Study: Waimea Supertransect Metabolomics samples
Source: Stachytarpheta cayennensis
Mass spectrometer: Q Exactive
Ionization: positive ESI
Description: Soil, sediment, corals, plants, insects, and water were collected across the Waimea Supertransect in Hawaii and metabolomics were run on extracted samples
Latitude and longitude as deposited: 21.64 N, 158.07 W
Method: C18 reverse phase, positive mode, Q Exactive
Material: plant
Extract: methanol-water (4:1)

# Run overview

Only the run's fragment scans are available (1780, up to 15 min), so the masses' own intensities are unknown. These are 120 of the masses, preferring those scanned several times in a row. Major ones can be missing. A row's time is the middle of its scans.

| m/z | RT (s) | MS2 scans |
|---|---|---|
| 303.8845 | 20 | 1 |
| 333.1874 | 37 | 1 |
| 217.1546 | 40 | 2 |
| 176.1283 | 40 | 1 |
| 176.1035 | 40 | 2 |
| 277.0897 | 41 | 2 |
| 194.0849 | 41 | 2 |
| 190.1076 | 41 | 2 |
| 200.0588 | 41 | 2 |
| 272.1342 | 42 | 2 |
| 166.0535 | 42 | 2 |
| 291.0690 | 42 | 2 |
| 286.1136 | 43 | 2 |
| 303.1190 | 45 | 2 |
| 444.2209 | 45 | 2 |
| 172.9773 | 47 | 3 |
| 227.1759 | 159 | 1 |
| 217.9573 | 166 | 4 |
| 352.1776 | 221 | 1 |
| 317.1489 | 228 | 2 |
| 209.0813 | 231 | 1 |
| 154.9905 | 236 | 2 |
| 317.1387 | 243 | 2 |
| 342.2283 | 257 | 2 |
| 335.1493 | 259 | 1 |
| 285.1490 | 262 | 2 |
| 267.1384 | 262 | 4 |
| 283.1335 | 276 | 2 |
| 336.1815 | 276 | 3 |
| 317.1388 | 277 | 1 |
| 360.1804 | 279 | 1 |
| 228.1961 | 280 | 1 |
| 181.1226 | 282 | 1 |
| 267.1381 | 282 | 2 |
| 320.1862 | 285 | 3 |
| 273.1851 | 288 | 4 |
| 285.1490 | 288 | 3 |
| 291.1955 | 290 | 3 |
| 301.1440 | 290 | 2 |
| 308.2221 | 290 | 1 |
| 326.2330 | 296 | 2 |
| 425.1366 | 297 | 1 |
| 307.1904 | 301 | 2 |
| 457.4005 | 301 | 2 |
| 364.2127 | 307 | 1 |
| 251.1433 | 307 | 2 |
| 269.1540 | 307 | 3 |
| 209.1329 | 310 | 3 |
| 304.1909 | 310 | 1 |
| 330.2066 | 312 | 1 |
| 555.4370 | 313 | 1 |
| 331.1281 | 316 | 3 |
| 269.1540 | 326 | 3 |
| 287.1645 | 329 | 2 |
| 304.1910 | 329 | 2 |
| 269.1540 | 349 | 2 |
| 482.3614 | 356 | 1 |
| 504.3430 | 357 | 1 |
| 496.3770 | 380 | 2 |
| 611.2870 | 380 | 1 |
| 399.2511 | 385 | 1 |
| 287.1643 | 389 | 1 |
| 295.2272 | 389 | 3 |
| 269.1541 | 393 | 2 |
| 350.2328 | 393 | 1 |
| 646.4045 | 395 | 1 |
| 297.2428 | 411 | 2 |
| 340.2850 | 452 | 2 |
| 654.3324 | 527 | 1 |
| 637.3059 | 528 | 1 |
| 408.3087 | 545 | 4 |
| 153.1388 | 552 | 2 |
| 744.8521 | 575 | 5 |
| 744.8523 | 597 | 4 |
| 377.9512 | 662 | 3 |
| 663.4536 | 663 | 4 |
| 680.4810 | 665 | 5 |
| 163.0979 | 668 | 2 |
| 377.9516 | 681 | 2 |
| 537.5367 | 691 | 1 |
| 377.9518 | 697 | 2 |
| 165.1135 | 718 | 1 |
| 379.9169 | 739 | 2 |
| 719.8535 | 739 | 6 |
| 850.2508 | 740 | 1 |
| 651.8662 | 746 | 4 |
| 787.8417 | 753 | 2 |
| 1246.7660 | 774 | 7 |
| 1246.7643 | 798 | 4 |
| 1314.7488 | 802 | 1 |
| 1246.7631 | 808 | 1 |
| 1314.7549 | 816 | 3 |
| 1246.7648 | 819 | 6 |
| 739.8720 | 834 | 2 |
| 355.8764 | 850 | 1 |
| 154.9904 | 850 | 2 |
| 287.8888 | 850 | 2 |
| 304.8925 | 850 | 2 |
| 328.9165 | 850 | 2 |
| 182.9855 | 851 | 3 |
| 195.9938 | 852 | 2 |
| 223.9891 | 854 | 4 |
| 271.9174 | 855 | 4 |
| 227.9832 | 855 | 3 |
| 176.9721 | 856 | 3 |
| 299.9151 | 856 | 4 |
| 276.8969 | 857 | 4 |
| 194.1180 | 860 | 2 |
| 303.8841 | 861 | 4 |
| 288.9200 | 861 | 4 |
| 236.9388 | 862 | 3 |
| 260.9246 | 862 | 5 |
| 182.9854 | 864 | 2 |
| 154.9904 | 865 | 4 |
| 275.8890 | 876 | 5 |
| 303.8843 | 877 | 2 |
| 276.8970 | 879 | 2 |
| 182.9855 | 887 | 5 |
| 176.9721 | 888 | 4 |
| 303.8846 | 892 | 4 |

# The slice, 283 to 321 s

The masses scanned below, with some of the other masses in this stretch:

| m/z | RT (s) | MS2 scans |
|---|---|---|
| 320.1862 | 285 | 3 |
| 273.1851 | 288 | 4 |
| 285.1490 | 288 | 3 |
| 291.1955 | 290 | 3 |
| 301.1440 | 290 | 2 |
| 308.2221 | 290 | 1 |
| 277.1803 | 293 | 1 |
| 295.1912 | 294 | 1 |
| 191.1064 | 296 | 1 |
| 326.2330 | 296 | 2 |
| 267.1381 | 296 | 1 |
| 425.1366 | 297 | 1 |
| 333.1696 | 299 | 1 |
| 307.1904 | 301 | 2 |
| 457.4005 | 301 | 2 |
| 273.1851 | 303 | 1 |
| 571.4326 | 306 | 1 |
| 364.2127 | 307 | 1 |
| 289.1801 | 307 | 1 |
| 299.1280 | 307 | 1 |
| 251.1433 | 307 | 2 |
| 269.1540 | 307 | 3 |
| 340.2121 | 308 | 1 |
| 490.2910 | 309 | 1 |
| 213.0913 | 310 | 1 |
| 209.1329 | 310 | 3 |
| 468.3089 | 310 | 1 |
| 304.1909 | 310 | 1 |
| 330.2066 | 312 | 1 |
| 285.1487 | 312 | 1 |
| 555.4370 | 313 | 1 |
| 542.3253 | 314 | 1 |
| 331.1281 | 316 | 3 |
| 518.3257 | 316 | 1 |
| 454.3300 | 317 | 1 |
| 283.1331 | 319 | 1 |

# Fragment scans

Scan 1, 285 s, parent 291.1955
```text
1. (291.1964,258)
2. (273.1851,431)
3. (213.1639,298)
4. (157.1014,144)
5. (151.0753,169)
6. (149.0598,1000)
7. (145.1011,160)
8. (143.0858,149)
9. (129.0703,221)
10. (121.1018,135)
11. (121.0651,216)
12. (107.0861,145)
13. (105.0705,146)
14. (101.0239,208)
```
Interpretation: Ion formula C18H27O3+; adduct and structure open.
Fragment ions:
- 101.0239 = C4H5O3+ (loss of C14H22)
- 105.0705 = C8H9+ (loss of C10H18O3)
- 107.0861 = C8H11+ (loss of C10H16O3)
- 121.0651 = C8H9O+ (loss of C10H18O2)
- 121.1018 = C9H13+ (loss of C9H14O3)
- 129.0703 = C10H9+ (loss of C8H18O3)
- 143.0858 = C11H11+ (loss of C7H16O3)
- 145.1011 = C11H13+ (loss of C7H14O3)
- 149.0598 = C9H9O2+ (loss of C9H18O)
- 151.0753 = C9H11O2+ (loss of C9H16O)
- 157.1014 = C12H13+ (loss of C6H14O3)
- 213.1639 = C16H21+ (loss of C2H6O3)
- 273.1851 = C18H25O2+ (loss of H2O)
- 291.1964 = C18H27O3+ (precursor)

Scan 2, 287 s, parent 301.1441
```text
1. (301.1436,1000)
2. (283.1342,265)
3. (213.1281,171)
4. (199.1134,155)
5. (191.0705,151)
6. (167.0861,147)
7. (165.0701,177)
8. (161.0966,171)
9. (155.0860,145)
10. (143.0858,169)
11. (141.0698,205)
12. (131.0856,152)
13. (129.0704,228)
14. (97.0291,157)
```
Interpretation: Ion formula C18H21O4+; adduct and structure open.
Fragment ions:
- 97.0291 = C5H5O2+
- 129.0704 = C10H9+ (loss of C8H12O4)
- 131.0856 = C10H11+ (loss of C8H10O4)
- 141.0698 = C11H9+ (loss of C7H12O4)
- 143.0858 = C11H11+ (loss of C7H10O4)
- 155.0860 = C12H11+ (loss of C6H10O4)
- 161.0966 = C11H13O+ (loss of C7H8O3)
- 165.0701 = C13H9+ (loss of C5H12O4)
- 167.0861 = C13H11+ (loss of C5H10O4)
- 191.0705 = C11H11O3+ (loss of C7H10O)
- 199.1134 = C14H15O+ (loss of C4H6O3)
- 213.1281 = C15H17O+ (loss of C3H4O3)
- 283.1342 = C18H19O3+ (loss of H2O)
- 301.1436 = C18H21O4+ (precursor)

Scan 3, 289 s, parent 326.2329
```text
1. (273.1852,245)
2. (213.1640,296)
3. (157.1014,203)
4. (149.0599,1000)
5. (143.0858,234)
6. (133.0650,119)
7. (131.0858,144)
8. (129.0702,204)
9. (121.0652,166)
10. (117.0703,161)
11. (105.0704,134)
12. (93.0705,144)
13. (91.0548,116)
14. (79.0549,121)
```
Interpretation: Likely formula C18H28O4 ([M+NH4]+, ion C18H32NO4+).
Fragment ions:
- 79.0549 = C6H7+
- 91.0548 = C7H7+
- 93.0705 = C7H9+
- 105.0704 = C8H9+
- 117.0703 = C9H9+
- 121.0652 = C8H9O+
- 129.0702 = C10H9+
- 131.0858 = C10H11+
- 133.0650 = C9H9O+
- 143.0858 = C11H11+
- 149.0599 = C9H9O2+
- 157.1014 = C12H13+
- 213.1640 = C16H21+
- 273.1852 = C18H25O2+ (loss of 2 H2O + NH3)

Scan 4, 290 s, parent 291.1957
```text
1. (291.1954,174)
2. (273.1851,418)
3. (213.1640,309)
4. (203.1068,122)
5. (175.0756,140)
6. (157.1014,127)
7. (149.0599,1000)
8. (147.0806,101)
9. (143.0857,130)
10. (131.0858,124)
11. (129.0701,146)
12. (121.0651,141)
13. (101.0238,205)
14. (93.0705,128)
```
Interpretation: Ion formula C18H27O3+; adduct and structure open.
Fragment ions:
- 93.0705 = C7H9+ (loss of C11H18O3)
- 101.0238 = C4H5O3+ (loss of C14H22)
- 121.0651 = C8H9O+ (loss of C10H18O2)
- 129.0701 = C10H9+ (loss of C8H18O3)
- 131.0858 = C10H11+ (loss of C8H16O3)
- 143.0857 = C11H11+ (loss of C7H16O3)
- 147.0806 = C10H11O+ (loss of C8H16O2)
- 149.0599 = C9H9O2+ (loss of C9H18O)
- 157.1014 = C12H13+ (loss of C6H14O3)
- 175.0756 = C11H11O2+ (loss of C7H16O)
- 203.1068 = C13H15O2+ (loss of C5H12O)
- 213.1640 = C16H21+ (loss of C2H6O3)
- 273.1851 = C18H25O2+ (loss of H2O)
- 291.1954 = C18H27O3+ (precursor)

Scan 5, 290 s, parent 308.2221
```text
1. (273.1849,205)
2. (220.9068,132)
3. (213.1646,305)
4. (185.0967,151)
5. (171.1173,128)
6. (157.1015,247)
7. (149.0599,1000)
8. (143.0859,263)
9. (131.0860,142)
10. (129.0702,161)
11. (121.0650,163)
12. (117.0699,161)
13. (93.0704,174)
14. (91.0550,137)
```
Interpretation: Best ion formula, uncertain: C18H30NO3+. This ion alone may not settle the call.
Fragment ions:
- 91.0550 = C7H7+
- 93.0704 = C7H9+
- 117.0699 = C9H9+ (loss of C9H21NO3)
- 121.0650 = C8H9O+ (loss of C10H21NO2)
- 129.0702 = C10H9+
- 131.0860 = C10H11+ (loss of C8H19NO3)
- 143.0859 = C11H11+
- 149.0599 = C9H9O2+ (loss of C9H21NO)
- 157.1015 = C12H13+
- 213.1646 = C16H21+

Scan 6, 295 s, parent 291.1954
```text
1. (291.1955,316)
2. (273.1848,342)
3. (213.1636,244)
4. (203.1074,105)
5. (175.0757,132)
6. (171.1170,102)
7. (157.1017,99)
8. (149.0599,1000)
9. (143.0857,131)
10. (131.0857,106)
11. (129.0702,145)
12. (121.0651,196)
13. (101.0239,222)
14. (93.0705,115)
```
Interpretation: Ion formula C18H27O3+; adduct and structure open.
Fragment ions:
- 93.0705 = C7H9+ (loss of C11H18O3)
- 101.0239 = C4H5O3+ (loss of C14H22)
- 121.0651 = C8H9O+ (loss of C10H18O2)
- 129.0702 = C10H9+ (loss of C8H18O3)
- 131.0857 = C10H11+ (loss of C8H16O3)
- 143.0857 = C11H11+ (loss of C7H16O3)
- 149.0599 = C9H9O2+ (loss of C9H18O)
- 157.1017 = C12H13+ (loss of C6H14O3)
- 171.1170 = C13H15+ (loss of C5H12O3)
- 175.0757 = C11H11O2+ (loss of C7H16O)
- 203.1074 = C13H15O2+ (loss of C5H12O)
- 291.1955 = C18H27O3+ (precursor)

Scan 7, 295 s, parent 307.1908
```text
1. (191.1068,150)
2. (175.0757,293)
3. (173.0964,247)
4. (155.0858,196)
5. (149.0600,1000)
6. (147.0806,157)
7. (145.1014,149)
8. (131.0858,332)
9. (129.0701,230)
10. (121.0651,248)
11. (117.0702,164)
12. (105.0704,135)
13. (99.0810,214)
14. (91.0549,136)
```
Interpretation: Ion formula C18H27O4+; adduct and structure open.
Fragment ions:
- 91.0549 = C7H7+
- 99.0810 = C6H11O+
- 105.0704 = C8H9+
- 117.0702 = C9H9+ (loss of C9H18O4)
- 121.0651 = C8H9O+ (loss of C10H18O3)
- 129.0701 = C10H9+ (loss of C8H18O4)
- 131.0858 = C10H11+ (loss of C8H16O4)
- 145.1014 = C11H13+ (loss of C7H14O4)
- 147.0806 = C10H11O+ (loss of C8H16O3)
- 149.0600 = C9H9O2+ (loss of C9H18O2)
- 155.0858 = C12H11+
- 173.0964 = C12H13O+ (loss of C6H14O3)
- 175.0757 = C11H11O2+ (loss of C7H16O2)
- 191.1068 = C12H15O2+ (loss of C6H12O2)

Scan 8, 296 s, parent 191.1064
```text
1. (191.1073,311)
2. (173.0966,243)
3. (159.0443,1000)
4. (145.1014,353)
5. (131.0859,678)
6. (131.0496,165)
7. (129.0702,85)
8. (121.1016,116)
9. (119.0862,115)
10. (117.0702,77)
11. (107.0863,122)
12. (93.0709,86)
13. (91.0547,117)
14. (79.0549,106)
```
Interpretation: Ion formula C12H15O2+; adduct and structure open.
Fragment ions:
- 79.0549 = C6H7+ (loss of C6H8O2)
- 91.0547 = C7H7+ (loss of C5H8O2)
- 93.0709 = C7H9+ (loss of C5H6O2)
- 107.0863 = C8H11+ (loss of C4H4O2)
- 117.0702 = C9H9+ (loss of C3H6O2)
- 119.0862 = C9H11+ (loss of C3H4O2)
- 121.1016 = C9H13+ (loss of C3H2O2)
- 129.0702 = C10H9+ (loss of C2H6O2)
- 131.0496 = C9H7O+ (loss of C3H8O)
- 131.0859 = C10H11+ (loss of C2H4O2)
- 145.1014 = C11H13+ (loss of CH2O2)
- 173.0966 = C12H13O+ (loss of H2O)
- 191.1073 = C12H15O2+ (precursor)

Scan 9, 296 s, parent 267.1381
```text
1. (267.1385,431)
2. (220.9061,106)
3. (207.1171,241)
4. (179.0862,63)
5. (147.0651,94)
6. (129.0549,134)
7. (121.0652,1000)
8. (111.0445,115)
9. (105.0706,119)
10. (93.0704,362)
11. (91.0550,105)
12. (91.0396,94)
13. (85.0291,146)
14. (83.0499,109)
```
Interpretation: Ion formula C18H19O2+; adduct and structure open.
Fragment ions:
- 83.0499 = C5H7O+ (loss of C13H12O)
- 85.0291 = C4H5O2+ (loss of C14H14)
- 91.0550 = C7H7+ (loss of C11H12O2)
- 93.0704 = C7H9+ (loss of C11H10O2)
- 105.0706 = C8H9+ (loss of C10H10O2)
- 111.0445 = C6H7O2+ (loss of C12H12)
- 121.0652 = C8H9O+ (loss of C10H10O)
- 179.0862 = C14H11+ (loss of C4H8O2)
- 207.1171 = C16H15+ (loss of C2H4O2)
- 267.1385 = C18H19O2+ (precursor)

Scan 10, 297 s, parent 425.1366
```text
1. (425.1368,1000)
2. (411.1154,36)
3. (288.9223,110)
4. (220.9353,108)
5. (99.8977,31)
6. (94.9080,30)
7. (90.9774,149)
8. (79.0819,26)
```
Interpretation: Best ion formula, uncertain: C22H26KO6+. This ion alone may not settle the call.

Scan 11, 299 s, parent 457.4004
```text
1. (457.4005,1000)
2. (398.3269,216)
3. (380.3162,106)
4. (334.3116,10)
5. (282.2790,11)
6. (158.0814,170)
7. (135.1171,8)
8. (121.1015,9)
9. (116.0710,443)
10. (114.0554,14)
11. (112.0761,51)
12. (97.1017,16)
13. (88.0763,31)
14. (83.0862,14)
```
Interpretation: Ion formula C26H53N2O4+; adduct and structure open.
Fragment ions:
- 88.0763 = C4H10NO+
- 112.0761 = C6H10NO+
- 116.0710 = C5H10NO2+
- 158.0814 = C7H12NO3+
- 380.3162 = C23H42NO3+
- 398.3269 = C23H44NO4+ (loss of C3H9N)
- 457.4005 = C26H53N2O4+ (precursor)

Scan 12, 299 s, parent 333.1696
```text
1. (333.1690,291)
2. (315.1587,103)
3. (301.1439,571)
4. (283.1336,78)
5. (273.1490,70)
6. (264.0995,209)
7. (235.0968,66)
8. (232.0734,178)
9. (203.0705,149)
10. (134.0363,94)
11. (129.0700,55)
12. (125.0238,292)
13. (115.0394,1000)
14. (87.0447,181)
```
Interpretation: Ion formula C19H25O5+; adduct and structure open.
Fragment ions:
- 87.0447 = C4H7O2+
- 115.0394 = C5H7O3+
- 125.0238 = C6H5O3+
- 129.0700 = C10H9+
- 203.0705 = C12H11O3+ (loss of C7H14O2)
- 232.0734 = C13H12O4+•
- 235.0968 = C13H15O4+ (loss of C6H10O)
- 264.0995 = C14H16O5+•
- 273.1490 = C17H21O3+ (loss of C2H4O2)
- 283.1336 = C18H19O3+
- 301.1439 = C18H21O4+ (loss of CH4O)
- 333.1690 = C19H25O5+ (precursor)

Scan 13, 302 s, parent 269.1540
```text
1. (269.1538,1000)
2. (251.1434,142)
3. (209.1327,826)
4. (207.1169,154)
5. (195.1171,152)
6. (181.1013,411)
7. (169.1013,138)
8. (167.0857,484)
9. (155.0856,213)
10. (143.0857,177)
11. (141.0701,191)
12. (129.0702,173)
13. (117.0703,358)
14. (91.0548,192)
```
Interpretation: Ion formula C18H21O2+; adduct and structure open.
Fragment ions:
- 91.0548 = C7H7+ (loss of C11H14O2)
- 117.0703 = C9H9+ (loss of C9H12O2)
- 129.0702 = C10H9+ (loss of C8H12O2)
- 141.0701 = C11H9+ (loss of C7H12O2)
- 143.0857 = C11H11+ (loss of C7H10O2)
- 155.0856 = C12H11+ (loss of C6H10O2)
- 167.0857 = C13H11+ (loss of C5H10O2)
- 169.1013 = C13H13+ (loss of C5H8O2)
- 181.1013 = C14H13+ (loss of C4H8O2)
- 195.1171 = C15H15+ (loss of C3H6O2)
- 207.1169 = C16H15+ (loss of C2H6O2)
- 209.1327 = C16H17+ (loss of C2H4O2)
- 251.1434 = C18H19O+ (loss of H2O)
- 269.1538 = C18H21O2+ (precursor)

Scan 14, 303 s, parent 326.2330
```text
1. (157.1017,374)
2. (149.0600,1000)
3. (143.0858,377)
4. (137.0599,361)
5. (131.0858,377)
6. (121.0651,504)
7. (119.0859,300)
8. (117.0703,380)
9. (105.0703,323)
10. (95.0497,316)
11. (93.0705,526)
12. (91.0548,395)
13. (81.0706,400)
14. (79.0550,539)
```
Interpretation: Ion formula C18H32NO4+; adduct and structure open.
Fragment ions:
- 79.0550 = C6H7+
- 81.0706 = C6H9+
- 91.0548 = C7H7+
- 93.0705 = C7H9+
- 95.0497 = C6H7O+
- 105.0703 = C8H9+
- 117.0703 = C9H9+
- 119.0859 = C9H11+
- 121.0651 = C8H9O+
- 131.0858 = C10H11+
- 137.0599 = C8H9O2+ (loss of C10H23NO2)
- 143.0858 = C11H11+
- 149.0600 = C9H9O2+
- 157.1017 = C12H13+

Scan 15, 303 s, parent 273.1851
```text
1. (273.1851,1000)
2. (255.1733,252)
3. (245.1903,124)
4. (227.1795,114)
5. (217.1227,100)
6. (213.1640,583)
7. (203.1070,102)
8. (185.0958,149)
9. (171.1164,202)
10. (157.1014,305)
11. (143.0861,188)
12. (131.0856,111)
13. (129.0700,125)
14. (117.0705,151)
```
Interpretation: Ion formula C18H25O2+; adduct and structure open.
Fragment ions:
- 117.0705 = C9H9+ (loss of C9H16O2)
- 129.0700 = C10H9+ (loss of C8H16O2)
- 131.0856 = C10H11+ (loss of C8H14O2)
- 143.0861 = C11H11+ (loss of C7H14O2)
- 157.1014 = C12H13+ (loss of C6H12O2)
- 203.1070 = C13H15O2+ (loss of C5H10)
- 213.1640 = C16H21+ (loss of C2H4O2)
- 217.1227 = C14H17O2+ (loss of C4H8)
- 227.1795 = C17H23+ (loss of CH2O2)
- 245.1903 = C17H25O+ (loss of CO)
- 273.1851 = C18H25O2+ (precursor)

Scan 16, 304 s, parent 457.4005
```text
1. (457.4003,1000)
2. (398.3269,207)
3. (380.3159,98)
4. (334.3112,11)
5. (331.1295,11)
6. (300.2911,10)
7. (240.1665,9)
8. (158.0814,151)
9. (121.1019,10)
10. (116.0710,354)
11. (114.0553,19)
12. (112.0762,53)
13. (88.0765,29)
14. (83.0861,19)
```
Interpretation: Ion formula C26H53N2O4+; adduct and structure open.
Fragment ions:
- 83.0861 = C6H11+
- 88.0765 = C4H10NO+
- 112.0762 = C6H10NO+
- 114.0553 = C5H8NO2+
- 116.0710 = C5H10NO2+
- 158.0814 = C7H12NO3+
- 398.3269 = C23H44NO4+ (loss of C3H9N)
- 457.4003 = C26H53N2O4+ (precursor)

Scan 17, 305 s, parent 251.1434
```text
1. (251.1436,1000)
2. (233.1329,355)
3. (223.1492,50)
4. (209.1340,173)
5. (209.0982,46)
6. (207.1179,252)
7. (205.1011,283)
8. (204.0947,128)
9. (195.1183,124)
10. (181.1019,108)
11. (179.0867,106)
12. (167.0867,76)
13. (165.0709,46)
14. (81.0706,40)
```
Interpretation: Ion formula C18H19O+; adduct and structure open.
Fragment ions:
- 81.0706 = C6H9+ (loss of C12H10O)
- 165.0709 = C13H9+ (loss of C5H10O)
- 167.0867 = C13H11+ (loss of C5H8O)
- 179.0867 = C14H11+ (loss of C4H8O)
- 181.1019 = C14H13+ (loss of C4H6O)
- 195.1183 = C15H15+ (loss of C3H4O)
- 204.0947 = C16H12+•
- 207.1179 = C16H15+ (loss of C2H4O)
- 209.1340 = C16H17+ (loss of C2H2O)
- 223.1492 = C17H19+ (loss of CO)
- 233.1329 = C18H17+ (loss of H2O)
- 251.1436 = C18H19O+ (precursor)

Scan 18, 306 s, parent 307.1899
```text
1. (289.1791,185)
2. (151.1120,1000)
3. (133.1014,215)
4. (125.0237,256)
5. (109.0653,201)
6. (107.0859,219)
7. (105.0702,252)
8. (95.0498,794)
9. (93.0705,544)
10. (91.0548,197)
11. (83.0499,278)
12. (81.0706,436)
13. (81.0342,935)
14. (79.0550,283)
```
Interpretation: Ion formula C18H27O4+; adduct and structure open. This ion alone may not settle the call.
Fragment ions:
- 79.0550 = C6H7+
- 81.0342 = C5H5O+
- 81.0706 = C6H9+
- 83.0499 = C5H7O+
- 91.0548 = C7H7+
- 93.0705 = C7H9+
- 95.0498 = C6H7O+
- 105.0702 = C8H9+
- 107.0859 = C8H11+
- 109.0653 = C7H9O+ (loss of C11H18O3)
- 125.0237 = C6H5O3+ (loss of C12H22O)
- 133.1014 = C10H13+ (loss of C8H14O4)
- 151.1120 = C10H15O+ (loss of C8H12O3)

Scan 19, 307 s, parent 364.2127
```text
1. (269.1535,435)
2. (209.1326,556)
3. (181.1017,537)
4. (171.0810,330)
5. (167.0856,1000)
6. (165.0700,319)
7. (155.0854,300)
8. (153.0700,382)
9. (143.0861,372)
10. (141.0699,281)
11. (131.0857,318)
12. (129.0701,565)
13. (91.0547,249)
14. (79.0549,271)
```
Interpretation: Likely formula C20H26O5 ([M+NH4]+, ion C20H30NO5+). Likely class: Fatty Acyls.
Fragment ions:
- 79.0549 = C6H7+
- 91.0547 = C7H7+
- 129.0701 = C10H9+
- 131.0857 = C10H11+
- 141.0699 = C11H9+
- 143.0861 = C11H11+
- 153.0700 = C12H9+
- 155.0854 = C12H11+
- 165.0700 = C13H9+
- 167.0856 = C13H11+
- 171.0810 = C12H11O+ (loss of C8H19NO4)
- 181.1017 = C14H13+

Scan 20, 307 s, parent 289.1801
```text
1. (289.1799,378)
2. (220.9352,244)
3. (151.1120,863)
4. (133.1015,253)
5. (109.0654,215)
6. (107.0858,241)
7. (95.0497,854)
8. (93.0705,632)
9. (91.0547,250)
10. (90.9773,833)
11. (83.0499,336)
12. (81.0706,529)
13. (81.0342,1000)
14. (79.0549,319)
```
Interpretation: Ion formula C18H25O3+; adduct and structure open.
Fragment ions:
- 79.0549 = C6H7+
- 81.0342 = C5H5O+
- 81.0706 = C6H9+
- 83.0499 = C5H7O+
- 91.0547 = C7H7+ (loss of C11H18O3)
- 93.0705 = C7H9+ (loss of C11H16O3)
- 95.0497 = C6H7O+ (loss of C12H18O2)
- 107.0858 = C8H11+ (loss of C10H14O3)
- 109.0654 = C7H9O+ (loss of C11H16O2)
- 133.1015 = C10H13+ (loss of C8H12O3)
- 151.1120 = C10H15O+ (loss of C8H10O2)
- 289.1799 = C18H25O3+ (precursor)

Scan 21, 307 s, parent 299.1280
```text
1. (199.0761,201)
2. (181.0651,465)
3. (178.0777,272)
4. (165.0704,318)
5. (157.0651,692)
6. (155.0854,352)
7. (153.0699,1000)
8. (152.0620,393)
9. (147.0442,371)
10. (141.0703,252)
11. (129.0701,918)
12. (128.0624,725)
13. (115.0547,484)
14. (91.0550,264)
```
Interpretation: Ion formula C18H19O4+; adduct and structure open.
Fragment ions:
- 91.0550 = C7H7+
- 115.0547 = C9H7+ (loss of C9H12O4)
- 128.0624 = C10H8+•
- 129.0701 = C10H9+ (loss of C8H10O4)
- 141.0703 = C11H9+ (loss of C7H10O4)
- 147.0442 = C9H7O2+ (loss of C9H12O2)
- 152.0620 = C12H8+•
- 153.0699 = C12H9+ (loss of C6H10O4)
- 155.0854 = C12H11+ (loss of C6H8O4)
- 157.0651 = C11H9O+ (loss of C7H10O3)
- 165.0704 = C13H9+ (loss of C5H10O4)
- 178.0777 = C14H10+•
- 181.0651 = C13H9O+ (loss of C5H10O3)
- 199.0761 = C13H11O2+ (loss of C5H8O2)

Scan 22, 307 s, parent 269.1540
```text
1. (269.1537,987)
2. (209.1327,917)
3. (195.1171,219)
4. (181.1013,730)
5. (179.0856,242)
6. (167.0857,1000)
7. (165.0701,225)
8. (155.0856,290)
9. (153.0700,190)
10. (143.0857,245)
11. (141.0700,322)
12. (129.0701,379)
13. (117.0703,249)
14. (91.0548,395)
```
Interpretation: Ion formula C18H21O2+; adduct and structure open.
Fragment ions:
- 91.0548 = C7H7+ (loss of C11H14O2)
- 117.0703 = C9H9+ (loss of C9H12O2)
- 129.0701 = C10H9+ (loss of C8H12O2)
- 141.0700 = C11H9+ (loss of C7H12O2)
- 143.0857 = C11H11+ (loss of C7H10O2)
- 153.0700 = C12H9+ (loss of C6H12O2)
- 155.0856 = C12H11+ (loss of C6H10O2)
- 165.0701 = C13H9+ (loss of C5H12O2)
- 167.0857 = C13H11+ (loss of C5H10O2)
- 179.0856 = C14H11+ (loss of C4H10O2)
- 181.1013 = C14H13+ (loss of C4H8O2)
- 195.1171 = C15H15+ (loss of C3H6O2)
- 209.1327 = C16H17+ (loss of C2H4O2)
- 269.1537 = C18H21O2+ (precursor)

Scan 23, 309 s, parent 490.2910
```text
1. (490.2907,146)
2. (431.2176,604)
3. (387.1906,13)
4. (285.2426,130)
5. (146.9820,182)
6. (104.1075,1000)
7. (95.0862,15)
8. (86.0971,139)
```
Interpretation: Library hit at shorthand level: LPC 14:0 | C22H46NO7P | [M+Na]+.
Fragment ions:
- 86.0971 = C5H12N+
- 104.1075 = C5H14NO+
- 146.9820 = C2H5NaO4P+
- 285.2426 = C17H33O3+
- 431.2176 = C19H37NaO7P+ (loss of C3H9N)
- 490.2907 = C22H46NNaO7P+ (precursor)

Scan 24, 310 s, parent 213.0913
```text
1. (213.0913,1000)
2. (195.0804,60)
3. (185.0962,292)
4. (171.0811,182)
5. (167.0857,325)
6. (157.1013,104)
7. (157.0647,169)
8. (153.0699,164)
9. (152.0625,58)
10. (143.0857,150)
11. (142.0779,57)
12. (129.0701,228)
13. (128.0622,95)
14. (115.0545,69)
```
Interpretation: Ion formula C14H13O2+; adduct and structure open.
Fragment ions:
- 115.0545 = C9H7+ (loss of C5H6O2)
- 128.0622 = C10H8+•
- 129.0701 = C10H9+ (loss of C4H4O2)
- 142.0779 = C11H10+•
- 143.0857 = C11H11+ (loss of C3H2O2)
- 152.0625 = C12H8+•
- 153.0699 = C12H9+ (loss of C2H4O2)
- 157.0647 = C11H9O+ (loss of C3H4O)
- 157.1013 = C12H13+ (loss of C2O2)
- 167.0857 = C13H11+ (loss of CH2O2)
- 171.0811 = C12H11O+ (loss of C2H2O)
- 185.0962 = C13H13O+ (loss of CO)
- 213.0913 = C14H13O2+ (precursor)

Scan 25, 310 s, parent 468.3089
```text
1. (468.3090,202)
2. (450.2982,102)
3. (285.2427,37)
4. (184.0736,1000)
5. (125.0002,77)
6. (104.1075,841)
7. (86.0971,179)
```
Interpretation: Elutes with scan 23, and the two masses fit one molecule, C22H46NO7P, as [M+Na]+ there and [M+H]+ here. Lipid: LPC 14:0 (C22H46NO7P, [M+H]+).
Fragment ions:
- 86.0971 = C5H12N+
- 104.1075 = C5H14NO+
- 125.0002 = C2H6O4P+
- 184.0736 = C5H15NO4P+
- 450.2982 = C22H45NO6P+ (loss of H2O)
- 468.3090 = C22H47NO7P+ (precursor)

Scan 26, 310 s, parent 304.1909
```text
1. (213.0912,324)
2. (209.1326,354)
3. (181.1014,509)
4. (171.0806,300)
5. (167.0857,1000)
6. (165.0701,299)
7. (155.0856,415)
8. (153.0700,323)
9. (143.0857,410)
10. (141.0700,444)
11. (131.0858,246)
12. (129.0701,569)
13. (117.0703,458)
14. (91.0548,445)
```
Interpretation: Likely formula C18H22O3 ([M+NH4]+, ion C18H26NO3+).
Fragment ions:
- 91.0548 = C7H7+
- 117.0703 = C9H9+ (loss of C9H17NO3)
- 129.0701 = C10H9+ (loss of C8H17NO3)
- 131.0858 = C10H11+ (loss of C8H15NO3)
- 141.0700 = C11H9+ (loss of C7H17NO3)
- 143.0857 = C11H11+ (loss of C7H15NO3)
- 153.0700 = C12H9+
- 155.0856 = C12H11+ (loss of C6H15NO3)
- 165.0701 = C13H9+
- 167.0857 = C13H11+
- 171.0806 = C12H11O+ (loss of C6H15NO2)
- 209.1326 = C16H17+

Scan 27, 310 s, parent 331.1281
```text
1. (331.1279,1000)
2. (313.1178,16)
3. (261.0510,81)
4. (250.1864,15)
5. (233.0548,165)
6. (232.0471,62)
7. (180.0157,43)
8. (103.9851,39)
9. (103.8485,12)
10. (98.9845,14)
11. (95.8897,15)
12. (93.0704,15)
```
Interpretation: C18H20FN2OS+ fits the precursor's mass; [M+H]+ of C18H19FN2OS. Structure not assigned.
Fragment ions:
- 93.0704 = C7H9+
- 180.0157 = C8H5FN2S+•
- 232.0471 = C12H9FN2S+•
- 233.0548 = C12H10FN2S+ (loss of C6H10O)
- 261.0510 = C13H10FN2OS+ (loss of C5H10)
- 313.1178 = C18H18FN2S+ (loss of H2O)
- 331.1279 = C18H20FN2OS+ (precursor)

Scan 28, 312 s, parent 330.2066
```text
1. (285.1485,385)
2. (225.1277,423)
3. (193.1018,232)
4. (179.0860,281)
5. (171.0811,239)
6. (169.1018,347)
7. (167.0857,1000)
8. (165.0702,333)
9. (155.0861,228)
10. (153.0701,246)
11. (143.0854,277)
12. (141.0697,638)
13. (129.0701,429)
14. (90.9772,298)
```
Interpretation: Ion formula C20H28NO3+; adduct and structure open.
Fragment ions:
- 129.0701 = C10H9+
- 141.0697 = C11H9+ (loss of C9H19NO3)
- 143.0854 = C11H11+ (loss of C9H17NO3)
- 153.0701 = C12H9+ (loss of C8H19NO3)
- 155.0861 = C12H11+ (loss of C8H17NO3)
- 165.0702 = C13H9+
- 167.0857 = C13H11+ (loss of C7H17NO3)
- 169.1018 = C13H13+ (loss of C7H15NO3)
- 171.0811 = C12H11O+ (loss of C8H17NO2)
- 179.0860 = C14H11+
- 225.1277 = C16H17O+ (loss of C4H11NO2)

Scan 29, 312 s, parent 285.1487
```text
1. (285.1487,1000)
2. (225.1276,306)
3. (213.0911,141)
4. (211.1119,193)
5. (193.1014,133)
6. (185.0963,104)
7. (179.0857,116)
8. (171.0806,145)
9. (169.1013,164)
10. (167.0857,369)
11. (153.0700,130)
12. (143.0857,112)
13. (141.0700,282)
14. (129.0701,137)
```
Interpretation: Ion formula C18H21O3+; adduct and structure open.
Fragment ions:
- 129.0701 = C10H9+ (loss of C8H12O3)
- 141.0700 = C11H9+ (loss of C7H12O3)
- 143.0857 = C11H11+ (loss of C7H10O3)
- 153.0700 = C12H9+ (loss of C6H12O3)
- 167.0857 = C13H11+ (loss of C5H10O3)
- 169.1013 = C13H13+ (loss of C5H8O3)
- 171.0806 = C12H11O+ (loss of C6H10O2)
- 179.0857 = C14H11+ (loss of C4H10O3)
- 185.0963 = C13H13O+ (loss of C5H8O2)
- 193.1014 = C15H13+ (loss of C3H8O3)
- 211.1119 = C15H15O+ (loss of C3H6O2)
- 213.0911 = C14H13O2+ (loss of C4H8O)
- 225.1276 = C16H17O+ (loss of C2H4O2)
- 285.1487 = C18H21O3+ (precursor)

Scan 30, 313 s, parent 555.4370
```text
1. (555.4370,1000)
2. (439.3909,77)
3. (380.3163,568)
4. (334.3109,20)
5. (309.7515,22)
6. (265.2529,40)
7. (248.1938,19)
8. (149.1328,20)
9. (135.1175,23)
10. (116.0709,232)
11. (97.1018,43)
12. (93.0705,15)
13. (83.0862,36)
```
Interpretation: Ion formula C31H59N2O6+; adduct and structure open. Likely class: Carboxylic acids and derivatives.
Fragment ions:
- 83.0862 = C6H11+
- 97.1018 = C7H13+
- 116.0709 = C5H10NO2+
- 135.1175 = C10H15+
- 265.2529 = C18H33O+
- 380.3163 = C23H42NO3+ (loss of C8H17NO3)
- 439.3909 = C26H51N2O3+ (loss of C5H8O3)
- 555.4370 = C31H59N2O6+ (precursor)

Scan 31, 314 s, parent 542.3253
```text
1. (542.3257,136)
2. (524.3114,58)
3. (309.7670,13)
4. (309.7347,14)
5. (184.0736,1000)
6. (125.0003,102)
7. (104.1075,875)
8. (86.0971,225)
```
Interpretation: [M+H]+ of LPC 20:5, C28H48NO7P (rule-based lipid annotation). The chain is known only by its carbons and double bonds.
Fragment ions:
- 86.0971 = C5H12N+
- 104.1075 = C5H14NO+
- 125.0003 = C2H6O4P+
- 184.0736 = C5H15NO4P+
- 542.3257 = C28H49NO7P+ (precursor)

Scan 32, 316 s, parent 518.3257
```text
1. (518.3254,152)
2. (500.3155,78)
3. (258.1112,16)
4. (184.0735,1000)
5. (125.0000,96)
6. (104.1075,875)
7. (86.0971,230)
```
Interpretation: Fragments are those of a lysophosphatidylcholine. Mass fits LPC 18:3, C26H48NO7P, as [M+H]+.
Fragment ions:
- 86.0971 = C5H12N+
- 104.1075 = C5H14NO+
- 125.0000 = C2H6O4P+
- 184.0735 = C5H15NO4P+
- 500.3155 = C26H47NO6P+ (loss of H2O)
- 518.3254 = C26H49NO7P+ (precursor)

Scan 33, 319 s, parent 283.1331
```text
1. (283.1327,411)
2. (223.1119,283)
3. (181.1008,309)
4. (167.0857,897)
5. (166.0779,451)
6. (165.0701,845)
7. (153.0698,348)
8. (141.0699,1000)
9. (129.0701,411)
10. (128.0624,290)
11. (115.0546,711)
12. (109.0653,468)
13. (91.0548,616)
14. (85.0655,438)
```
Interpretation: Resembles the [M+H]+ spectrum of trenbolone acetate (CC(=O)OC1CCC2C3CCC4=CC(=O)CCC4=C3C=CC12C, m/z 313.1798); the precursor differs by -C2H6. That gives C18H18O3 ([M+H]+). Treat the relationship as a lead only.
Fragment ions:
- 91.0548 = C7H7+ (loss of C11H12O3)
- 115.0546 = C9H7+ (loss of C9H12O3)
- 128.0624 = C10H8+•
- 129.0701 = C10H9+ (loss of C8H10O3)
- 141.0699 = C11H9+ (loss of C7H10O3)
- 153.0698 = C12H9+ (loss of C6H10O3)
- 165.0701 = C13H9+ (loss of C5H10O3)
- 166.0779 = C13H10+•
- 167.0857 = C13H11+ (loss of C5H8O3)
- 223.1119 = C16H15O+ (loss of C2H4O2)
- 283.1327 = C18H19O3+ (precursor)

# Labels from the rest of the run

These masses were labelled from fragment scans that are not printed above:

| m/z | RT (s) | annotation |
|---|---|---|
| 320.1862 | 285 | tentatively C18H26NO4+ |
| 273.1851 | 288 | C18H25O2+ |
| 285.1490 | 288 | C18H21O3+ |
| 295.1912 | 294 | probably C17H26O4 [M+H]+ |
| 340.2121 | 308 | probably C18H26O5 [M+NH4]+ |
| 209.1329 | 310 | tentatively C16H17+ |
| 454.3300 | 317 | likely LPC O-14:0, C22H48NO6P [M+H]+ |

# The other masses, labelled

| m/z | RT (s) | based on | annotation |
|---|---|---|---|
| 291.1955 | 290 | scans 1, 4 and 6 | C18H27O3+ |
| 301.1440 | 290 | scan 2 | C18H21O4+ |
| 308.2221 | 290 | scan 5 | tentatively C18H30NO3+ |
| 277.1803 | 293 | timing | probably [M+H-H2O]+ of the molecule that gives 295.1912 (C17H26O4) |
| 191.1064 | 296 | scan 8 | C12H15O2+ |
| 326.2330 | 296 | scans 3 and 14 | probably C18H28O4 [M+NH4]+ |
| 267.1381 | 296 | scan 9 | C18H19O2+ |
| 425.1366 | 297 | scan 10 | tentatively C22H26KO6+ |
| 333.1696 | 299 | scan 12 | C19H25O5+ |
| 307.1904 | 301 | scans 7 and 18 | C18H27O4+ |
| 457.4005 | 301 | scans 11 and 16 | C26H53N2O4+ |
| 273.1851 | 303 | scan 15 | C18H25O2+ |
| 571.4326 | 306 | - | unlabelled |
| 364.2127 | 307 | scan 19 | probably C20H26O5 [M+NH4]+ |
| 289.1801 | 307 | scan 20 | C18H25O3+ |
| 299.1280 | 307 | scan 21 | C18H19O4+ |
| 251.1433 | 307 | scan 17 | C18H19O+ |
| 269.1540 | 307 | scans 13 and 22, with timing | probably [M+H-H2O]+ of the molecule that gives 304.1909 (C18H22O3) |
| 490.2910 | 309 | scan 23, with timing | probably [M+Na]+ of the molecule that gives 468.3089 (LPC 14:0) |
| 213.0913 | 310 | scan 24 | C14H13O2+ |
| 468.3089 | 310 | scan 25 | LPC 14:0, C22H46NO7P [M+H]+ |
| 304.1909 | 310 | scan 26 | probably C18H22O3 [M+NH4]+ |
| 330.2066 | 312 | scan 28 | C20H28NO3+ |
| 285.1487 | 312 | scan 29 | C18H21O3+ |
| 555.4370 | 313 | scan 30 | C31H59N2O6+ |
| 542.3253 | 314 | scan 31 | LPC 20:5, C28H48NO7P [M+H]+ |
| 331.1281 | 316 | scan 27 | probably C18H19FN2OS [M+H]+ |
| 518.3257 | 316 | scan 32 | LPC 18:3, C26H48NO7P [M+H]+ |
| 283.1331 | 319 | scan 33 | probably C18H18O3 [M+H]+ |

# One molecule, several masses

- At 294 s, 2 masses probably come from one molecule, C17H26O4: 295.1912 [M+H]+ and 277.1803 [M+H-H2O]+.
- At 310 s, 2 masses probably come from one molecule, LPC 14:0 (C22H46NO7P): 468.3089 [M+H]+ and 490.2910 [M+Na]+.
- At 310 s, 2 masses probably come from one molecule, C18H22O3: 304.1909 [M+NH4]+ and 269.1540 [M+H-H2O]+.